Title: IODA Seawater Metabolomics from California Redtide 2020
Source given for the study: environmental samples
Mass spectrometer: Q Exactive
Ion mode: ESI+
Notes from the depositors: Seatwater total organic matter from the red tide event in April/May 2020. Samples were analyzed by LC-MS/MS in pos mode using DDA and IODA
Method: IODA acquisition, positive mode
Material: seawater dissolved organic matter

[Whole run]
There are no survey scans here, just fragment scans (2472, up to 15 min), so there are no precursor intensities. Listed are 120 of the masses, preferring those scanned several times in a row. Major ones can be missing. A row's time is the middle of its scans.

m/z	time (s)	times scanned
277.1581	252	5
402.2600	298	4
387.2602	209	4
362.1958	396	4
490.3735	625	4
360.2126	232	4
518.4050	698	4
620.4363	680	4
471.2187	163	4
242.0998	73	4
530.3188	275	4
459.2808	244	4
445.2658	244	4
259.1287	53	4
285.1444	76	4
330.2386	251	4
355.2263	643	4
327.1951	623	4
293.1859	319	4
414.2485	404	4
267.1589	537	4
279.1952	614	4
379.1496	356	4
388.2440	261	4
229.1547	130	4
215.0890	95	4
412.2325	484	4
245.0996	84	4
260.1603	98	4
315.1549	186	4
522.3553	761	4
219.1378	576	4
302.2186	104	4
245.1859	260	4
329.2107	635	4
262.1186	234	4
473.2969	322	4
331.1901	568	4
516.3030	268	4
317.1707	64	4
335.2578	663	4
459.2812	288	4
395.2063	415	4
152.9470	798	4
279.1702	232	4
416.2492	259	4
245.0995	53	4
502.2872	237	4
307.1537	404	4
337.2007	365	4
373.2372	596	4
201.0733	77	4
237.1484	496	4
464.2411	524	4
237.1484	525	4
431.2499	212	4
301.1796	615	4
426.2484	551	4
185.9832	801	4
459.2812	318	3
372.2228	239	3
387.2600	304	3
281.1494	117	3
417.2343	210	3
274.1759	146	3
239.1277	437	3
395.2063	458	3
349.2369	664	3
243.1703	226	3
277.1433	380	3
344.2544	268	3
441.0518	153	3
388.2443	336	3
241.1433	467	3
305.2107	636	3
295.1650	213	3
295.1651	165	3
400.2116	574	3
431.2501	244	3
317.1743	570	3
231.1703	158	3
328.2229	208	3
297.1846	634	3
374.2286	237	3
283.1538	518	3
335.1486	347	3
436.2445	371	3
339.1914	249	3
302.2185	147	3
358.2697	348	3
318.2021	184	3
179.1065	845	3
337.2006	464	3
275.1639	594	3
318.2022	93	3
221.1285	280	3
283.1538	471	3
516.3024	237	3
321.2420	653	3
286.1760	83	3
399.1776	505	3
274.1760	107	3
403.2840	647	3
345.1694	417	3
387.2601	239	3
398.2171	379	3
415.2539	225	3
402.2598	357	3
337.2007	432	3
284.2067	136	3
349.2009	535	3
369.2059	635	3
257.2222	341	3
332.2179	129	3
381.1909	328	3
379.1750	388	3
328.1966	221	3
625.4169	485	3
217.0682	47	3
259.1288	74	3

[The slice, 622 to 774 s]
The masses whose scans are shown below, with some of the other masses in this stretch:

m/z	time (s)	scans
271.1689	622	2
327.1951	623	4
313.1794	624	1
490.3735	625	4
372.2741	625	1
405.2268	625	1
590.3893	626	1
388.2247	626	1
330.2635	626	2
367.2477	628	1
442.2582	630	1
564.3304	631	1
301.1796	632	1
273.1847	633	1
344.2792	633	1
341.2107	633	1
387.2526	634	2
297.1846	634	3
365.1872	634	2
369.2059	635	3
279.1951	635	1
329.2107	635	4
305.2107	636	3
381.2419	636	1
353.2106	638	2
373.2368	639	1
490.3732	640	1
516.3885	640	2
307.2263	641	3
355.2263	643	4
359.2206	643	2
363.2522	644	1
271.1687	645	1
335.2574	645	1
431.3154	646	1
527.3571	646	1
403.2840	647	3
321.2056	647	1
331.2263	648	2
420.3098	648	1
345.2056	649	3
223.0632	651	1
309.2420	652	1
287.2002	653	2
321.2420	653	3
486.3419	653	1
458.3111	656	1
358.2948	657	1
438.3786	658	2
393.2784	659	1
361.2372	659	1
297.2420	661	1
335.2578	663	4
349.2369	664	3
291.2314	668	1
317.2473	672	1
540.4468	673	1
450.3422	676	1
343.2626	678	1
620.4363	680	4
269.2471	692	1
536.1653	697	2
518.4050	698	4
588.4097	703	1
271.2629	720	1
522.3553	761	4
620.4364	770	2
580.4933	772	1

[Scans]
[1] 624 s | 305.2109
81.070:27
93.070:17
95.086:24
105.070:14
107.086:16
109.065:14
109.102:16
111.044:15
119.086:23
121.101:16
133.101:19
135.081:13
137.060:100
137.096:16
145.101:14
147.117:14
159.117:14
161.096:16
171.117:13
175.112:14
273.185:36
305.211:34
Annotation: Composition C19H29O3+; not identified further.
Peak assignments:
  81.070 = C6H9+
  93.070 = C7H9+
  95.086 = C7H11+
  105.070 = C8H9+
  107.086 = C8H11+
  109.065 = C7H9O+
  109.102 = C8H13+
  111.044 = C6H7O2+
  119.086 = C9H11+
  137.060 = C8H9O2+
  137.096 = C9H13O+
  147.117 = C11H15+
  159.117 = C12H15+
  161.096 = C11H13O+
  171.117 = C13H15+
  175.112 = C12H15O+
  273.185 = C18H25O2+ loss of CH4O
  305.211 = precursor

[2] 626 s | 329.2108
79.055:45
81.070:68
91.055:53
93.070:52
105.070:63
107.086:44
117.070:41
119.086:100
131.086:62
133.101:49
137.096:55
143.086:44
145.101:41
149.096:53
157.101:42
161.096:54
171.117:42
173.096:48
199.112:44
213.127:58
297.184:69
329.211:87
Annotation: Composition C21H29O3+; not identified further.
Peak assignments:
  79.055 = C6H7+
  81.070 = C6H9+
  91.055 = C7H7+
  93.070 = C7H9+
  105.070 = C8H9+
  107.086 = C8H11+
  117.070 = C9H9+
  119.086 = C9H11+
  137.096 = C9H13O+
  143.086 = C11H11+
  157.101 = C12H13+
  161.096 = C11H13O+
  171.117 = C13H15+
  173.096 = C12H13O+
  199.112 = C14H15O+
  213.127 = C15H17O+
  297.184 = C20H25O2+ loss of CH4O
  329.211 = precursor

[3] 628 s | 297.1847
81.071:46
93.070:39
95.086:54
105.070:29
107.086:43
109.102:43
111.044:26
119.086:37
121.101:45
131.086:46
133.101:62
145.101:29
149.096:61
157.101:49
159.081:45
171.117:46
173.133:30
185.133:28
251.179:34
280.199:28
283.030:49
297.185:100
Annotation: Composition C20H25O2+; not identified further.
Peak assignments:
  81.071 = C6H9+
  93.070 = C7H9+
  95.086 = C7H11+
  105.070 = C8H9+
  107.086 = C8H11+
  109.102 = C8H13+
  111.044 = C6H7O2+
  119.086 = C9H11+
  157.101 = C12H13+
  159.081 = C11H11O+
  171.117 = C13H15+
  173.133 = C13H17+
  185.133 = C14H17+
  251.179 = C19H23+ loss of CH2O2
  297.185 = precursor

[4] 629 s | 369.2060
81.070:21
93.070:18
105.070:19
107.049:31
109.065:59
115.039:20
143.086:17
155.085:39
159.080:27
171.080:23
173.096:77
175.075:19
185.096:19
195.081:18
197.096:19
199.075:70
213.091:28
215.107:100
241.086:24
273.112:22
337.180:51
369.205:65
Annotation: Composition C23H29O4+; not identified further.
Peak assignments:
  81.070 = C6H9+
  93.070 = C7H9+
  105.070 = C8H9+
  107.049 = C7H7O+
  109.065 = C7H9O+
  115.039 = C5H7O3+
  143.086 = C11H11+
  155.085 = C12H11+
  159.080 = C11H11O+
  171.080 = C12H11O+
  173.096 = C12H13O+
  175.075 = C11H11O2+
  185.096 = C13H13O+
  195.081 = C14H11O+
  197.096 = C14H13O+
  199.075 = C13H11O2+
  213.091 = C14H13O2+
  215.107 = C14H15O2+
  241.086 = C15H13O3+
  273.112 = C16H17O4+ loss of C7H12
  337.180 = C22H25O3+ loss of CH4O
  369.205 = precursor

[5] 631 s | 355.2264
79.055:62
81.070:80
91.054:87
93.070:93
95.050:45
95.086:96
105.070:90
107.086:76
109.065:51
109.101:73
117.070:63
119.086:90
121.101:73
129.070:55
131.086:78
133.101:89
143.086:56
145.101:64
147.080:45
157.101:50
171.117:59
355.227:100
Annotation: Composition C23H31O3+; not identified further.
Peak assignments:
  79.055 = C6H7+
  81.070 = C6H9+
  91.054 = C7H7+
  93.070 = C7H9+
  95.050 = C6H7O+
  95.086 = C7H11+
  105.070 = C8H9+
  107.086 = C8H11+
  109.065 = C7H9O+
  109.101 = C8H13+
  117.070 = C9H9+
  119.086 = C9H11+
  129.070 = C10H9+
  143.086 = C11H11+
  147.080 = C10H11O+
  157.101 = C12H13+
  171.117 = C13H15+
  355.227 = precursor

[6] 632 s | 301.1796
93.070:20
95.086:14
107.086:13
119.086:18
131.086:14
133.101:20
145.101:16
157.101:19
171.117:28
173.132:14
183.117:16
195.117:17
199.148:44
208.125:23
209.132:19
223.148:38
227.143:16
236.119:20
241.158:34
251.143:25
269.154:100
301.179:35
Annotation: Composition C19H25O3+; not identified further.
Peak assignments:
  93.070 = C7H9+
  95.086 = C7H11+
  107.086 = C8H11+
  119.086 = C9H11+
  157.101 = C12H13+
  171.117 = C13H15+
  173.132 = C13H17+
  183.117 = C14H15+
  195.117 = C15H15+
  199.148 = C15H19+
  208.125 = C16H16+•
  209.132 = C16H17+ loss of C3H8O3
  223.148 = C17H19+ loss of C2H6O3
  227.143 = C16H19O+ loss of C3H6O2
  236.119 = C17H16O+•
  241.158 = C17H21O+ loss of C2H4O2
  251.143 = C18H19O+
  269.154 = C18H21O2+ loss of CH4O
  301.179 = precursor

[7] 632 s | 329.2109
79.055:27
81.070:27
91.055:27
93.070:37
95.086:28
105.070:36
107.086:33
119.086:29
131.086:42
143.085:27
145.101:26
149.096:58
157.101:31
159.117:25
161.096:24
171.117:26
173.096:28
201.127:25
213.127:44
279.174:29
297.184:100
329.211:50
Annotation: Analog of 9-hydroxy-1,4a-dimethyl-7-propan-2-yl-2,3,4,9,10,10a-hexahydrophenanthrene-1-carboxylic acid (CC(C)c1ccc2c(c1)C(O)CC1C(C)(C(=O)O)CCCC21C); mass difference +12.0000, +C. 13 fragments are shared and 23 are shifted. So [M+H]+ of C21H28O3. The formula is firmer than the structure.
Peak assignments:
  79.055 = C6H7+
  81.070 = C6H9+
  91.055 = C7H7+
  93.070 = C7H9+
  95.086 = C7H11+
  105.070 = C8H9+
  107.086 = C8H11+
  119.086 = C9H11+
  143.085 = C11H11+
  157.101 = C12H13+
  159.117 = C12H15+
  161.096 = C11H13O+
  171.117 = C13H15+
  173.096 = C12H13O+
  201.127 = C14H17O+
  213.127 = C15H17O+
  329.211 = precursor

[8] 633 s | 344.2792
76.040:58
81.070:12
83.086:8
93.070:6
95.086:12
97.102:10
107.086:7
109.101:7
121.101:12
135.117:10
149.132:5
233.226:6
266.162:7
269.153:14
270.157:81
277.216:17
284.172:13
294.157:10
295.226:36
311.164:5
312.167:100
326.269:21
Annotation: Composition C19H38NO4+; not identified further. Much of the strong signal is not assigned to this ion.

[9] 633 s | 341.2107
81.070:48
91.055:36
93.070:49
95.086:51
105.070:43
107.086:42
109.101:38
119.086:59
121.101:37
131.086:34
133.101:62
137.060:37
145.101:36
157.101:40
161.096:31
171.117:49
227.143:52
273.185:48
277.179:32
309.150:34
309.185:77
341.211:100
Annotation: Composition C22H29O3+; not identified further.
Peak assignments:
  81.070 = C6H9+
  91.055 = C7H7+
  93.070 = C7H9+
  95.086 = C7H11+
  105.070 = C8H9+
  107.086 = C8H11+
  109.101 = C8H13+
  119.086 = C9H11+
  137.060 = C8H9O2+
  157.101 = C12H13+
  161.096 = C11H13O+
  171.117 = C13H15+
  227.143 = C16H19O+
  273.185 = C18H25O2+ loss of C4H4O
  277.179 = C17H25O3+ loss of C5H4
  309.185 = C21H25O2+ loss of CH4O
  341.211 = precursor

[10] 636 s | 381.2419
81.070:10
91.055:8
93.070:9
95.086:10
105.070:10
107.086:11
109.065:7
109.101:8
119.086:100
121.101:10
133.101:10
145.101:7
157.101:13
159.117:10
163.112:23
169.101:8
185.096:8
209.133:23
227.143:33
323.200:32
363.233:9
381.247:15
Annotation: Composition C25H33O3+; not identified further.
Peak assignments:
  81.070 = C6H9+
  91.055 = C7H7+
  93.070 = C7H9+
  95.086 = C7H11+
  105.070 = C8H9+
  107.086 = C8H11+
  109.065 = C7H9O+
  109.101 = C8H13+
  119.086 = C9H11+
  157.101 = C12H13+
  159.117 = C12H15+
  163.112 = C11H15O+
  169.101 = C13H13+
  185.096 = C13H13O+
  209.133 = C16H17+
  227.143 = C16H19O+
  323.200 = C22H27O2+ loss of C3H6O
  363.233 = C25H31O2+ loss of H2O
  381.247 = precursor

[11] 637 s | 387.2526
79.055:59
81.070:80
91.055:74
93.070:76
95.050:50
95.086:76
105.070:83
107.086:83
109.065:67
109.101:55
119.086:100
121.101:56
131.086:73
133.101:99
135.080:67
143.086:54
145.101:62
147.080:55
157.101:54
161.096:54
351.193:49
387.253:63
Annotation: Composition C24H35O4+; not identified further.
Peak assignments:
  79.055 = C6H7+
  81.070 = C6H9+
  91.055 = C7H7+
  93.070 = C7H9+
  95.050 = C6H7O+
  95.086 = C7H11+
  105.070 = C8H9+
  107.086 = C8H11+
  109.065 = C7H9O+
  109.101 = C8H13+
  119.086 = C9H11+
  143.086 = C11H11+
  147.080 = C10H11O+
  157.101 = C12H13+
  161.096 = C11H13O+
  387.253 = precursor

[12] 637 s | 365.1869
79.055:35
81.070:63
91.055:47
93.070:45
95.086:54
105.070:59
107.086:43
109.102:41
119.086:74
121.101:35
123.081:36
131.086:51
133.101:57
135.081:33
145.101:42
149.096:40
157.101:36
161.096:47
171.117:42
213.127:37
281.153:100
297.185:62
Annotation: By mass alone: 171.117 C13H15+, 157.101 C12H13+, 123.081 C8H11O+, 119.086 C9H11+, 109.102 C8H13+, 107.086 C8H11+, 105.070 C8H9+, 95.086 C7H11+, 93.070 C7H9+, 91.055 C7H7+.

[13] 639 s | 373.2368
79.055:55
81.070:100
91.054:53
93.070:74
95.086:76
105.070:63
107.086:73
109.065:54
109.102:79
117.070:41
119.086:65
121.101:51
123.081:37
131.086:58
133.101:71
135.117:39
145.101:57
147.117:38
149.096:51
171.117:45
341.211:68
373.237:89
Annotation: Composition C23H33O4+; not identified further.
Peak assignments:
  79.055 = C6H7+
  81.070 = C6H9+
  91.054 = C7H7+
  93.070 = C7H9+
  95.086 = C7H11+
  105.070 = C8H9+
  107.086 = C8H11+
  109.065 = C7H9O+
  109.102 = C8H13+
  117.070 = C9H9+
  119.086 = C9H11+
  123.081 = C8H11O+
  135.117 = C10H15+
  147.117 = C11H15+
  171.117 = C13H15+
  341.211 = C22H29O3+ loss of CH4O
  373.237 = precursor

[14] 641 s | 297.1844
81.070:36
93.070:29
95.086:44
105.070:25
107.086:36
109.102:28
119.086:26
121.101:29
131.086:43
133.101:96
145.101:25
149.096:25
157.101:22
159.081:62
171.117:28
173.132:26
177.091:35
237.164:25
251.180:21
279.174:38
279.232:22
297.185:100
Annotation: Composition C20H25O2+; not identified further.
Peak assignments:
  81.070 = C6H9+
  93.070 = C7H9+
  95.086 = C7H11+
  105.070 = C8H9+
  107.086 = C8H11+
  109.102 = C8H13+
  119.086 = C9H11+
  157.101 = C12H13+
  159.081 = C11H11O+
  171.117 = C13H15+
  173.132 = C13H17+
  177.091 = C11H13O2+
  237.164 = C18H21+ loss of C2H4O2
  251.180 = C19H23+ loss of CH2O2
  279.174 = C20H23O+ loss of H2O
  297.185 = precursor

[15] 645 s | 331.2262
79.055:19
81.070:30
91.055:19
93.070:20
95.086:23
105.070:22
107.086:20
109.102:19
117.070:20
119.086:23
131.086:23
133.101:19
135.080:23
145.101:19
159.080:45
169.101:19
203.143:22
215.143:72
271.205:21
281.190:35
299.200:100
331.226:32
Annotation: Composition C21H31O3+; not identified further.
Peak assignments:
  79.055 = C6H7+
  81.070 = C6H9+
  91.055 = C7H7+
  93.070 = C7H9+
  95.086 = C7H11+
  105.070 = C8H9+
  107.086 = C8H11+
  109.102 = C8H13+
  117.070 = C9H9+
  119.086 = C9H11+
  159.080 = C11H11O+
  169.101 = C13H13+
  203.143 = C14H19O+
  215.143 = C15H19O+
  271.205 = C19H27O+ loss of C2H4O2
  281.190 = C20H25O+
  299.200 = C20H27O2+ loss of CH4O
  331.226 = precursor

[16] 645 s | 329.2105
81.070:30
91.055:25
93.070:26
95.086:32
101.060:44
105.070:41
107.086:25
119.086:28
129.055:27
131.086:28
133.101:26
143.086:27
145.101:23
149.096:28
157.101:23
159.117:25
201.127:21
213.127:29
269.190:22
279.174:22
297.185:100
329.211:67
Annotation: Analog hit: Gestodene | C#CC1(O)C=CC2C3CCC4=CC(=O)CCC4C3CCC21CC | [M+H]+ | delta +18.0106 | +H2O. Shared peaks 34, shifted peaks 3. That gives C21H29O3+. The scaffold is a hypothesis.
Peak assignments:
  81.070 = C6H9+
  91.055 = C7H7+
  93.070 = C7H9+
  95.086 = C7H11+
  101.060 = C5H9O2+
  105.070 = C8H9+
  107.086 = C8H11+
  119.086 = C9H11+
  143.086 = C11H11+
  157.101 = C12H13+
  159.117 = C12H15+
  201.127 = C14H17O+
  213.127 = C15H17O+
  329.211 = precursor

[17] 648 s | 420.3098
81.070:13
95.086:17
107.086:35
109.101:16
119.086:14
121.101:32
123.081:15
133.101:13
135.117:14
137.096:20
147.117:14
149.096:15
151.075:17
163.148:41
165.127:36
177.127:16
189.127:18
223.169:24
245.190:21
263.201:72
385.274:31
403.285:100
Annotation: Likely formula C25H38O4 ([M+NH4]+, ion C25H42NO4+).
Peak assignments:
  81.070 = C6H9+
  95.086 = C7H11+
  107.086 = C8H11+
  109.101 = C8H13+
  119.086 = C9H11+
  123.081 = C8H11O+
  135.117 = C10H15+
  137.096 = C9H13O+
  147.117 = C11H15+
  151.075 = C9H11O2+
  163.148 = C12H19+
  165.127 = C11H17O+
  177.127 = C12H17O+
  189.127 = C13H17O+
  223.169 = C14H23O2+
  245.190 = C17H25O+
  263.201 = C17H27O2+
  385.274 = C25H37O3+ loss of H2O + NH3
  403.285 = C25H39O4+ loss of NH3

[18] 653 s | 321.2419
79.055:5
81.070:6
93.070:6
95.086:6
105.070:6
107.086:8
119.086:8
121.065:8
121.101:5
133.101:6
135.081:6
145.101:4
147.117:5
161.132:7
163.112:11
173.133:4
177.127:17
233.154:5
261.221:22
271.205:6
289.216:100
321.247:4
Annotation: Likely formula C20H32O3 ([M+H]+, ion C20H33O3+).
Peak assignments:
  79.055 = C6H7+
  81.070 = C6H9+
  93.070 = C7H9+
  95.086 = C7H11+
  105.070 = C8H9+
  107.086 = C8H11+
  119.086 = C9H11+
  121.065 = C8H9O+
  147.117 = C11H15+
  161.132 = C12H17+
  163.112 = C11H15O+
  177.127 = C12H17O+
  233.154 = C15H21O2+ loss of C5H12O
  261.221 = C18H29O+ loss of C2H4O2
  271.205 = C19H27O+
  289.216 = C19H29O2+ loss of CH4O

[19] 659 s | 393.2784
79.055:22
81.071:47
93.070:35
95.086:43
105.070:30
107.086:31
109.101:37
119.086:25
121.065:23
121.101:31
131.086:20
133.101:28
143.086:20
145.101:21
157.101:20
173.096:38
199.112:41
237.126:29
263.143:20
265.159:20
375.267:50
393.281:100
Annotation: Precursor loses H2O to 375.267. By mass alone: 157.101 C12H13+, 143.086 C11H11+, 119.086 C9H11+, 109.101 C8H13+, 107.086 C8H11+, 105.070 C8H9+, 95.086 C7H11+, 93.070 C7H9+.

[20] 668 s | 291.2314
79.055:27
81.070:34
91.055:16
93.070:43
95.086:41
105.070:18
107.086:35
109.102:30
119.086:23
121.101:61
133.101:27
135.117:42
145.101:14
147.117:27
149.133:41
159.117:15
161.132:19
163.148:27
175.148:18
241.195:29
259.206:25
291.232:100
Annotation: Composition C19H31O2+; not identified further.
Peak assignments:
  79.055 = C6H7+
  81.070 = C6H9+
  91.055 = C7H7+
  93.070 = C7H9+
  95.086 = C7H11+
  105.070 = C8H9+
  107.086 = C8H11+
  109.102 = C8H13+
  119.086 = C9H11+
  135.117 = C10H15+
  147.117 = C11H15+
  149.133 = C11H17+
  159.117 = C12H15+
  161.132 = C12H17+
  163.148 = C12H19+
  175.148 = C13H19+
  241.195 = C18H25+
  259.206 = C18H27O+ loss of CH4O
  291.232 = precursor

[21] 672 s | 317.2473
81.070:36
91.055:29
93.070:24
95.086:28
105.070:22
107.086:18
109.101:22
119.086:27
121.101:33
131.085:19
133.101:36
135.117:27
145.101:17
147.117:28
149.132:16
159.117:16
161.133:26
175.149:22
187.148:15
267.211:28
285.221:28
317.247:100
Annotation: Composition C21H33O2+; not identified further.
Peak assignments:
  81.070 = C6H9+
  91.055 = C7H7+
  93.070 = C7H9+
  95.086 = C7H11+
  105.070 = C8H9+
  107.086 = C8H11+
  109.101 = C8H13+
  119.086 = C9H11+
  135.117 = C10H15+
  147.117 = C11H15+
  149.132 = C11H17+
  159.117 = C12H15+
  161.133 = C12H17+
  175.149 = C13H19+
  187.148 = C14H19+
  267.211 = C20H27+
  285.221 = C20H29O+ loss of CH4O
  317.247 = precursor

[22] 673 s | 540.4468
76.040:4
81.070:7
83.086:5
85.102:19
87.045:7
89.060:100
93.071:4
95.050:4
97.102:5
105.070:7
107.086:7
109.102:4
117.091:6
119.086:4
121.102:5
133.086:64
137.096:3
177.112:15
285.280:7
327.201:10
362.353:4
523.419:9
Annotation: Likely formula C28H58O8 ([M+NH4]+, ion C28H62NO8+). Class: Organooxygen compounds.
Peak assignments:
  81.070 = C6H9+
  83.086 = C6H11+
  85.102 = C6H13+
  87.045 = C4H7O2+
  97.102 = C7H13+
  105.070 = C8H9+
  107.086 = C8H11+
  117.091 = C6H13O2+
Ranked candidates for C28H58O8 [M+NH4]+:
  CCCCCCCCCCCCCCOCCOCCOCCOCCOCCOCCOCCO 52%
  something else 48%

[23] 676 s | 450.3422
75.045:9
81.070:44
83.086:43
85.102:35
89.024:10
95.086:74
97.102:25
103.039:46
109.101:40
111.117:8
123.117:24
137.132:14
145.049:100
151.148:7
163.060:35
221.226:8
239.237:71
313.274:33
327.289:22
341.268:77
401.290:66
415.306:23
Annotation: Likely formula C23H44O7 ([M+NH4]+, ion C23H48NO7+).
Peak assignments:
  75.045 = C3H7O2+
  81.070 = C6H9+
  83.086 = C6H11+
  85.102 = C6H13+
  89.024 = C3H5O3+
  95.086 = C7H11+
  97.102 = C7H13+
  103.039 = C4H7O3+
  109.101 = C8H13+
  111.117 = C8H15+
  123.117 = C9H15+
  137.132 = C10H17+
  145.049 = C6H9O4+
  151.148 = C11H19+
  163.060 = C6H11O5+
  221.226 = C16H29+
  239.237 = C16H31O+
  313.274 = C19H37O3+
  327.289 = C20H39O3+
  341.268 = C20H37O4+
  401.290 = C22H41O6+
  415.306 = C23H43O6+ loss of H2O + NH3

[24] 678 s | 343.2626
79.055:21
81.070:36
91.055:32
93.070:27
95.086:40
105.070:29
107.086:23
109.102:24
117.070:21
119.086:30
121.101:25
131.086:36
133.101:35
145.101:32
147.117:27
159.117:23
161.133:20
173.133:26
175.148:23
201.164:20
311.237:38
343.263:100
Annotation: Composition C23H35O2+; not identified further. Class: Fatty Acyls.
Peak assignments:
  79.055 = C6H7+
  81.070 = C6H9+
  91.055 = C7H7+
  93.070 = C7H9+
  95.086 = C7H11+
  105.070 = C8H9+
  107.086 = C8H11+
  109.102 = C8H13+
  117.070 = C9H9+
  119.086 = C9H11+
  147.117 = C11H15+
  159.117 = C12H15+
  161.133 = C12H17+
  173.133 = C13H17+
  175.148 = C13H19+
  201.164 = C15H21+
  311.237 = C22H31O+ loss of CH4O
  343.263 = precursor

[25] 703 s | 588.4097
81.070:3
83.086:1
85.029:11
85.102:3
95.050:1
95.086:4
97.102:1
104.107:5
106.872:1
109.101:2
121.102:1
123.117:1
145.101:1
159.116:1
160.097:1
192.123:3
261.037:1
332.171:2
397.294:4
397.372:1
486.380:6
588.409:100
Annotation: By mass alone: 160.097 C7H14NO3+, 123.117 C9H15+, 109.101 C8H13+, 104.107 C5H14NO+, 97.102 C7H13+, 95.086 C7H11+, 95.050 C6H7O+, 83.086 C6H11+.

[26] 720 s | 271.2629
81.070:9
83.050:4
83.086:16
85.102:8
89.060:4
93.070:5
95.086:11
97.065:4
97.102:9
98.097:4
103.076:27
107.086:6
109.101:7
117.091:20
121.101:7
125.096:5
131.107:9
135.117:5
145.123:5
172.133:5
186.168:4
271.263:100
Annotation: Likely formula C17H34O2 ([M+H]+, ion C17H35O2+).
Peak assignments:
  81.070 = C6H9+
  83.050 = C5H7O+
  83.086 = C6H11+
  85.102 = C6H13+
  93.070 = C7H9+
  95.086 = C7H11+
  97.065 = C6H9O+
  97.102 = C7H13+
  103.076 = C5H11O2+
  107.086 = C8H11+
  109.101 = C8H13+
  117.091 = C6H13O2+
  125.096 = C8H13O+
  131.107 = C7H15O2+
  135.117 = C10H15+
  271.263 = precursor

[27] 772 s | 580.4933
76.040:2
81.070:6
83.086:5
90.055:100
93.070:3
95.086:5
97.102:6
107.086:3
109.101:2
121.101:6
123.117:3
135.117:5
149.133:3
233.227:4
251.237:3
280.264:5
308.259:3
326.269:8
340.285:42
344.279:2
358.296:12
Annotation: Likely formula C35H65NO5 ([M+H]+, ion C35H66NO5+). Class: Carboxylic acids and derivatives.
Peak assignments:
  81.070 = C6H9+
  83.086 = C6H11+
  90.055 = C3H8NO2+
  95.086 = C7H11+
  97.102 = C7H13+
  135.117 = C10H15+
  233.227 = C17H29+
  280.264 = C18H34NO+
  326.269 = C19H36NO3+
  340.285 = C20H38NO3+
  358.296 = C20H40NO4+
Ranked candidates for C35H65NO5 [M+H]+:
  COC(=O)CNC(=O)CC(CCCCCCCCCCCC(C)C)OC(=O)CCC=CCCCCCCCC(C)C 46%
  something else 54%

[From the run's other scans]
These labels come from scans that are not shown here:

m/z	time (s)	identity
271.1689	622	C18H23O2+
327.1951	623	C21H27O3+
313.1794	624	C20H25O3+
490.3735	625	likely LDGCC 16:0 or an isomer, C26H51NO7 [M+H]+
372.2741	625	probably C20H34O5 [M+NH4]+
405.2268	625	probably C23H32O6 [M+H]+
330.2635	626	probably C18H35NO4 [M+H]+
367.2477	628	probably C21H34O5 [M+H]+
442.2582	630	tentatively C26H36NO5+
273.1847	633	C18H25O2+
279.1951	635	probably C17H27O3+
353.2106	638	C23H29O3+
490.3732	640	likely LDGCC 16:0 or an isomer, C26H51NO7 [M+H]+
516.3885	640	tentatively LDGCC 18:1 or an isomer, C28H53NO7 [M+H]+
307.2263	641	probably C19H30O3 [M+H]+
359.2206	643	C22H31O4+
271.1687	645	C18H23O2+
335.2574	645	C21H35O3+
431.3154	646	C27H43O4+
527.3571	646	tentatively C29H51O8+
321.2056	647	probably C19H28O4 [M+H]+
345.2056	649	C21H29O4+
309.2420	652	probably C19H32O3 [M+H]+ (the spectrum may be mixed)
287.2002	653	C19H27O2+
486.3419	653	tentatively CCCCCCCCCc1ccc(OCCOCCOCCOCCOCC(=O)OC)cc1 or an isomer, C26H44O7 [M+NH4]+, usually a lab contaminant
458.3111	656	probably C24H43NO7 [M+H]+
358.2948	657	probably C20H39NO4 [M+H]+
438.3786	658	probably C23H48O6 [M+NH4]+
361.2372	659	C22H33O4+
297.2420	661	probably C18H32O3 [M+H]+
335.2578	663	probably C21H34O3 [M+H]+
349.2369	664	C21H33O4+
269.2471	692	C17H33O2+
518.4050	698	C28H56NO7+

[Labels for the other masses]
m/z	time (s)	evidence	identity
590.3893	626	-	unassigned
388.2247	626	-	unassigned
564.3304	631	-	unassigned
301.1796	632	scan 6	C19H25O3+
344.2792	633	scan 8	probably C19H38NO4+ (the spectrum may be mixed)
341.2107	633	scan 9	C22H29O3+
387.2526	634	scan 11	C24H35O4+
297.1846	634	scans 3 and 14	C20H25O2+
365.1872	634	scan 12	unassigned
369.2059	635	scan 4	C23H29O4+
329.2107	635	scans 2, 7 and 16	probably C21H28O3 [M+H]+
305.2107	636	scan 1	C19H29O3+
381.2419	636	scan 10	C25H33O3+
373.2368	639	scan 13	C23H33O4+
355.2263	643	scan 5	C23H31O3+
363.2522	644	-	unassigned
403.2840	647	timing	probably [M+H]+ of the molecule that gives 420.3098 (C25H38O4)
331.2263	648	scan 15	C21H31O3+
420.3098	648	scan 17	probably C25H38O4 [M+NH4]+
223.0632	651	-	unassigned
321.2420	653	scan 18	probably C20H32O3 [M+H]+
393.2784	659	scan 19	unassigned
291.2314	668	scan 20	C19H31O2+
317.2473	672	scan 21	C21H33O2+
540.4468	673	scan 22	probably C28H58O8 [M+NH4]+
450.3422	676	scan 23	probably C23H44O7 [M+NH4]+
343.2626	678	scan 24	C23H35O2+
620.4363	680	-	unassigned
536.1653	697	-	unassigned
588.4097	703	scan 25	unassigned
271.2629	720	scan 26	probably C17H34O2 [M+H]+
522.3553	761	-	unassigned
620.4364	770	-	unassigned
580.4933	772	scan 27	probably C35H65NO5 [M+H]+

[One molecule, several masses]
- At 648 s, 2 masses probably come from one molecule, C25H38O4: 420.3098 [M+NH4]+ and 403.2840 [M+H]+.